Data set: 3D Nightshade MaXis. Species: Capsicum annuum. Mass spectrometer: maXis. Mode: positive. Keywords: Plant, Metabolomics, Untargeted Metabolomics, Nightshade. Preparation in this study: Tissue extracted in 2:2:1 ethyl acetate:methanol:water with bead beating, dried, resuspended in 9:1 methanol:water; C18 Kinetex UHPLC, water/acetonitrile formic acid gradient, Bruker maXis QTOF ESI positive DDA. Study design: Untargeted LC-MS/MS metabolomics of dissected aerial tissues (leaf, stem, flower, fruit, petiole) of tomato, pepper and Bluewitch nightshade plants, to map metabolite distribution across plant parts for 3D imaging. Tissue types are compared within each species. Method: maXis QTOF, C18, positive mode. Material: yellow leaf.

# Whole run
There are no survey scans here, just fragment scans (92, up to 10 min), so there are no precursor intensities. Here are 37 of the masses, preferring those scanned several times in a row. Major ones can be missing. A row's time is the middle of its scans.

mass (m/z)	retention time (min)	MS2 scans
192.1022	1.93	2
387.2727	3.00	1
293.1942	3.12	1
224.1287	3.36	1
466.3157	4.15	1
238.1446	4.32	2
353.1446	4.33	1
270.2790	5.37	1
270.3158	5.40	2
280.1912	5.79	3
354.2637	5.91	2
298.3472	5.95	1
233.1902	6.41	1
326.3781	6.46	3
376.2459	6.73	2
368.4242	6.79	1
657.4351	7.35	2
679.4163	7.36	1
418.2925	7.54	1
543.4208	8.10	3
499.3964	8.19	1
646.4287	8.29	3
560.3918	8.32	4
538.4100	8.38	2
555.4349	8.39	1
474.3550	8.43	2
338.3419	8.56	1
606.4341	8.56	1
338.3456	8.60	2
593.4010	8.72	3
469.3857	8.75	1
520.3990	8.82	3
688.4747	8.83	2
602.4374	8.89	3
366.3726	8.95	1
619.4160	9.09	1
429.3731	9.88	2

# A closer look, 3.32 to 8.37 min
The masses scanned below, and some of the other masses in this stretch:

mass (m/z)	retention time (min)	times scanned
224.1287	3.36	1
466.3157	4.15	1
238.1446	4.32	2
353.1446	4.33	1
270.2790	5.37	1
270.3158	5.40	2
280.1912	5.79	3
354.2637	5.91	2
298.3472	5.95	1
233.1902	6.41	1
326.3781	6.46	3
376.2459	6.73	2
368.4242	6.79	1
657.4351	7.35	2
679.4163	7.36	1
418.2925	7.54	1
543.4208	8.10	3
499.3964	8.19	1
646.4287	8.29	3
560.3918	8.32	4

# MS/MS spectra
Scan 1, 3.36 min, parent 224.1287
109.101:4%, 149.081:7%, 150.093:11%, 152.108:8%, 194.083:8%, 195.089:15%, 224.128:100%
Ion formula probably C12H18NO3+. This scan alone may not settle the call. Confidence 0.81.
Annotated peaks: 109.101 C8H13+ | 152.108 C9H14NO+ (loss of C3H4O2) | 224.128 C12H18NO3+ (precursor)

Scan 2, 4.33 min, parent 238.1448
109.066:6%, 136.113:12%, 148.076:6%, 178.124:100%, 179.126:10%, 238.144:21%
C13H20NO3+; most likely C13H19NO3 as [M+H]+. No structure assigned. Confidence 0.86.
Annotated peaks: 109.066 C7H9O+ | 136.113 C9H14N+ | 148.076 C9H10NO+ (loss of C4H10O2) | 178.124 C11H16NO+ (loss of C2H4O2) | 238.144 C13H20NO3+ (precursor)

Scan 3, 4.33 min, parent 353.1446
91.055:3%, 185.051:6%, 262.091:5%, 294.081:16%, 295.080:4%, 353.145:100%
Ion formula C25H22P+; adduct and structure open.

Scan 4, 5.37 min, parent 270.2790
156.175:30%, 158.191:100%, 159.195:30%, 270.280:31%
C17H36NO+; most likely C17H35NO as [M+H]+. No structure assigned. Confidence 0.75.
Annotated peaks: 156.175 C10H22N+ | 158.191 C10H24N+ | 270.280 C17H36NO+ (precursor)

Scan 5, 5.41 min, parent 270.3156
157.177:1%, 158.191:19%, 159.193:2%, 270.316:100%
Ion formula probably C18H40N+. Confidence 0.65. Likely class: Organonitrogen compounds.
Annotated peaks: 158.191 C10H24N+ | 270.316 C18H40N+ (precursor)

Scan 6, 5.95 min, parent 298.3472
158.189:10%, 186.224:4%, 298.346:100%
Ion formula C20H44N+; adduct and structure open. Confidence 0.98. Likely class: Organonitrogen compounds. This scan alone may not settle the call.
Annotated peaks: 158.189 C10H24N+ | 298.346 C20H44N+ (precursor)

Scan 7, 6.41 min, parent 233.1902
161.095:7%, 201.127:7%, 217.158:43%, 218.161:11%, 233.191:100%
C16H25O+; most likely C16H24O as [M+H]+. No structure assigned. Confidence 0.74.
Annotated peaks: 161.095 C11H13O+ (loss of C5H12) | 217.158 C15H21O+ (loss of CH4) | 233.191 C16H25O+ (precursor)

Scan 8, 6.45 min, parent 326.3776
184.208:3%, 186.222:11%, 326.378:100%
[M]+ of C22H48N; probably Didecyl-dimethylammonium, CCCCCCCCCC[N+](C)(C)CCCCCCCCCC or a near isomer. This scan alone may not settle the call. Confidence 0.76.
Annotated peaks: 186.222 C12H28N+ | 326.378 C22H48N+ (precursor)
Chance of each structure for C22H48N [M]+: Didecyl-dimethylammonium, CCCCCCCCCC[N+](C)(C)CCCCCCCCCC: 0.44 | not listed: 0.56

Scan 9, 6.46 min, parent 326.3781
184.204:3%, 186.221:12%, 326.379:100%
[M]+ of C22H48N; probably Didecyl-dimethylammonium, CCCCCCCCCC[N+](C)(C)CCCCCCCCCC or a near isomer. Confidence 0.76. Likely class: Organonitrogen compounds. This scan alone may not settle the call.
Annotated peaks: 186.221 C12H28N+ | 326.379 C22H48N+ (precursor)
Chance of each structure for C22H48N [M]+: Didecyl-dimethylammonium, CCCCCCCCCC[N+](C)(C)CCCCCCCCCC: 0.44 | not listed: 0.56

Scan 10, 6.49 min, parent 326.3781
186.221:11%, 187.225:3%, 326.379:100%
Didecyl-dimethylammonium, CCCCCCCCCC[N+](C)(C)CCCCCCCCCC or a close isomer (C22H48N, [M]+). Confidence 0.96.
Annotated peaks: 186.221 C12H28N+ | 326.379 C22H48N+ (precursor)

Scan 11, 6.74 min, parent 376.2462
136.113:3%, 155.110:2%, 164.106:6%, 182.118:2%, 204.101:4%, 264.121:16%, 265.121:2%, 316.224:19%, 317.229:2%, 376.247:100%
C20H35NNaO4+; most likely C20H35NO4 as [M+Na]+. No structure assigned. Confidence 0.73.
Annotated peaks: 136.113 C9H14N+ | 164.106 C10H14NO+ | 182.118 C10H16NO2+ | 204.101 C12H14NO2+ | 264.121 C12H19NNaO4+ | 316.224 C18H31NNaO2+ (loss of C2H4O2) | 376.247 C20H35NNaO4+ (precursor)

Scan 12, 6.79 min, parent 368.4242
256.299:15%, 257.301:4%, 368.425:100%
Tentatively methyltrioctylammonium, CCCCCCCC[N+](C)(CCCCCCCC)CCCCCCCC (C25H54N, [M]+). Confidence 0.62. Likely class: Organonitrogen compounds.
Annotated peaks: 256.299 C17H38N+ | 368.425 C25H54N+ (precursor)
Chance of each structure for C25H54N [M]+: methyltrioctylammonium, CCCCCCCC[N+](C)(CCCCCCCC)CCCCCCCC: 0.62 | CCCCCCCCCCCCCCC[N+](C)(C)CCCCCCCC (in silico): 0.03 | not listed: 0.35

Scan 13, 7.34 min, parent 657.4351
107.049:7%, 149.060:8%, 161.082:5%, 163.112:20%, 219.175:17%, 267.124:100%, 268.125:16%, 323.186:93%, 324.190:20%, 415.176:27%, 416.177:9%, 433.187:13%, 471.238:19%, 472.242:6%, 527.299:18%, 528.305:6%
Tentatively CC(C)(C)c1cc(CCC(=O)OCC(CO)(CO)COC(=O)CCc2cc(C(C)(C)C)c(O)c(C(C)(C)C)c2)cc(C(C)(C)C)c1O (C39H60O8, [M+H]+). Confidence 0.65. Likely class: Benzene and substituted derivatives.
Annotated peaks: 107.049 C7H7O+ | 149.060 C9H9O2+ | 163.112 C11H15O+ | 219.175 C15H23O+ | 267.124 C14H19O5+ | 323.186 C18H27O5+ | 415.176 C23H27O7+ | 433.187 C23H29O8+ | 471.238 C27H35O7+ | 527.299 C31H43O7+
Chance of each structure for C39H60O8 [M+H]+: CC(C)(C)c1cc(CCC(=O)OCC(CO)(CO)COC(=O)CCc2cc(C(C)(C)C)c(O)c(C(C)(C)C)c2)cc(C(C)(C)C)c1O: 0.65 | CC(C)(C)c1cc(CCC(=O)OCC(C)(COC(=O)CCc2cc(C(C)(C)C)c(O)c(C(C)(C)C)c2)C(O)O)cc(C(C)(C)C)c1O: 0.07 | not listed: 0.28

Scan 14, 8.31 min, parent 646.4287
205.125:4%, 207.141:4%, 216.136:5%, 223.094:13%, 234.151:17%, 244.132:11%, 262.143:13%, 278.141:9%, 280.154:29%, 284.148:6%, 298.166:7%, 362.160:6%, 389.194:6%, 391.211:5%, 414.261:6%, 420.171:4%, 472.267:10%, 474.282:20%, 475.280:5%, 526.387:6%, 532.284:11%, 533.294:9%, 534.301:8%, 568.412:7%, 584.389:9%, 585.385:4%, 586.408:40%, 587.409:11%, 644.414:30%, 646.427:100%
Ion formula probably C35H61NNaO8+. Confidence 0.69.
Annotated peaks: 216.136 C12H19NNaO+ | 223.094 C10H16NaO4+ | 278.141 C15H20NO4+ | 298.166 C15H24NO5+ | 362.160 C17H25NNaO6+ | 389.194 C20H30NaO6+ | 414.261 C23H37NNaO4+ | 472.267 C25H39NNaO6+ | 474.282 C25H41NNaO6+ | 532.284 C27H43NNaO8+ | 534.301 C27H45NNaO8+ | 586.408 C33H57NNaO6+ (loss of C2H4O2) | 646.427 C35H61NNaO8+ (precursor)

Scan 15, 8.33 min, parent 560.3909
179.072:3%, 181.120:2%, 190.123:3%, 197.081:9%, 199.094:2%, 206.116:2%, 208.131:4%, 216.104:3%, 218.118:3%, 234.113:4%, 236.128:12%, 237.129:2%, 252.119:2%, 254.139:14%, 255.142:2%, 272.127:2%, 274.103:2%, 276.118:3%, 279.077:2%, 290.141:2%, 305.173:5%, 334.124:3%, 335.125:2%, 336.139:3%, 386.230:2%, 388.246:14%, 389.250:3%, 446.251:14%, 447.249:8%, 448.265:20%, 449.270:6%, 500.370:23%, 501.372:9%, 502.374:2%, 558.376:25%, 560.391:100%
C31H55NNaO6+; most likely C31H55NO6 as [M+Na]+. No structure assigned. Confidence 0.75.
Annotated peaks: 179.072 C10H11O3+ | 181.120 C9H18NaO2+ | 190.123 C12H16NO+ | 197.081 C10H13O4+ | 199.094 C8H16NaO4+ | 208.131 C10H19NNaO2+ | 218.118 C13H16NO2+ | 234.113 C13H16NO3+ | 236.128 C13H18NO3+ | 252.119 C11H19NNaO4+ | 254.139 C13H20NO4+ | 274.103 C13H17NNaO4+ | 290.141 C16H20NO4+ | 334.124 C15H21NNaO6+ | 386.230 C21H33NNaO4+ | 388.246 C21H35NNaO4+ | 446.251 C23H37NNaO6+ | 448.265 C23H39NNaO6+ | 500.370 C29H51NNaO4+ (loss of C2H4O2) | 560.391 C31H55NNaO6+ (precursor)

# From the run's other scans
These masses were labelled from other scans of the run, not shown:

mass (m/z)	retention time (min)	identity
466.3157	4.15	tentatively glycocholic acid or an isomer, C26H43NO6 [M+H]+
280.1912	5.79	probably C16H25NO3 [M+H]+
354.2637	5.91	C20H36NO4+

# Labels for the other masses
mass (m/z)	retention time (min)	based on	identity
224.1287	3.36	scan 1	tentatively C12H18NO3+
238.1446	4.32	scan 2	probably C13H19NO3 [M+H]+
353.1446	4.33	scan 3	probably C25H22P+
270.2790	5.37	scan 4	probably C17H35NO [M+H]+
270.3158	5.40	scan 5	tentatively C18H40N+
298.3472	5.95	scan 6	probably C20H44N+
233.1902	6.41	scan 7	probably C16H24O [M+H]+
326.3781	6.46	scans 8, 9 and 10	likely Didecyl-dimethylammonium or an isomer, C22H48N [M]+, usually a lab contaminant
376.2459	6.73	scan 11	probably C20H35NO4 [M+Na]+
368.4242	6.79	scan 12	tentatively methyltrioctylammonium, C25H54N [M]+, usually a lab contaminant
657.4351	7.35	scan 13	tentatively CC(C)(C)c1cc(CCC(=O)OCC(CO)(CO)COC(=O)CCc2cc(C(C)(C)C)c(O)c(C(C)(C)C)c2)cc(C(C)(C)C)c1O, C39H60O8 [M+H]+, usually a lab contaminant
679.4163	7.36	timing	probably [M+Na]+ of the molecule that gives 657.4351 (C39H60O8), usually a lab contaminant
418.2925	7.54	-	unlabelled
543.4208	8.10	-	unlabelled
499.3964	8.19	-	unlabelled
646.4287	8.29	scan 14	tentatively C35H61NNaO8+
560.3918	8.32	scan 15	probably C31H55NO6 [M+Na]+

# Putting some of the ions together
- At 7.35 min, 2 masses probably come from one molecule, tentatively CC(C)(C)c1cc(CCC(=O)OCC(CO)(CO)COC(=O)CCc2cc(C(C)(C)C)c(O)c(C(C)(C)C)c2)cc(C(C)(C)C)c1O (C39H60O8), usually a lab contaminant: 657.4351 [M+H]+ and 679.4163 [M+Na]+.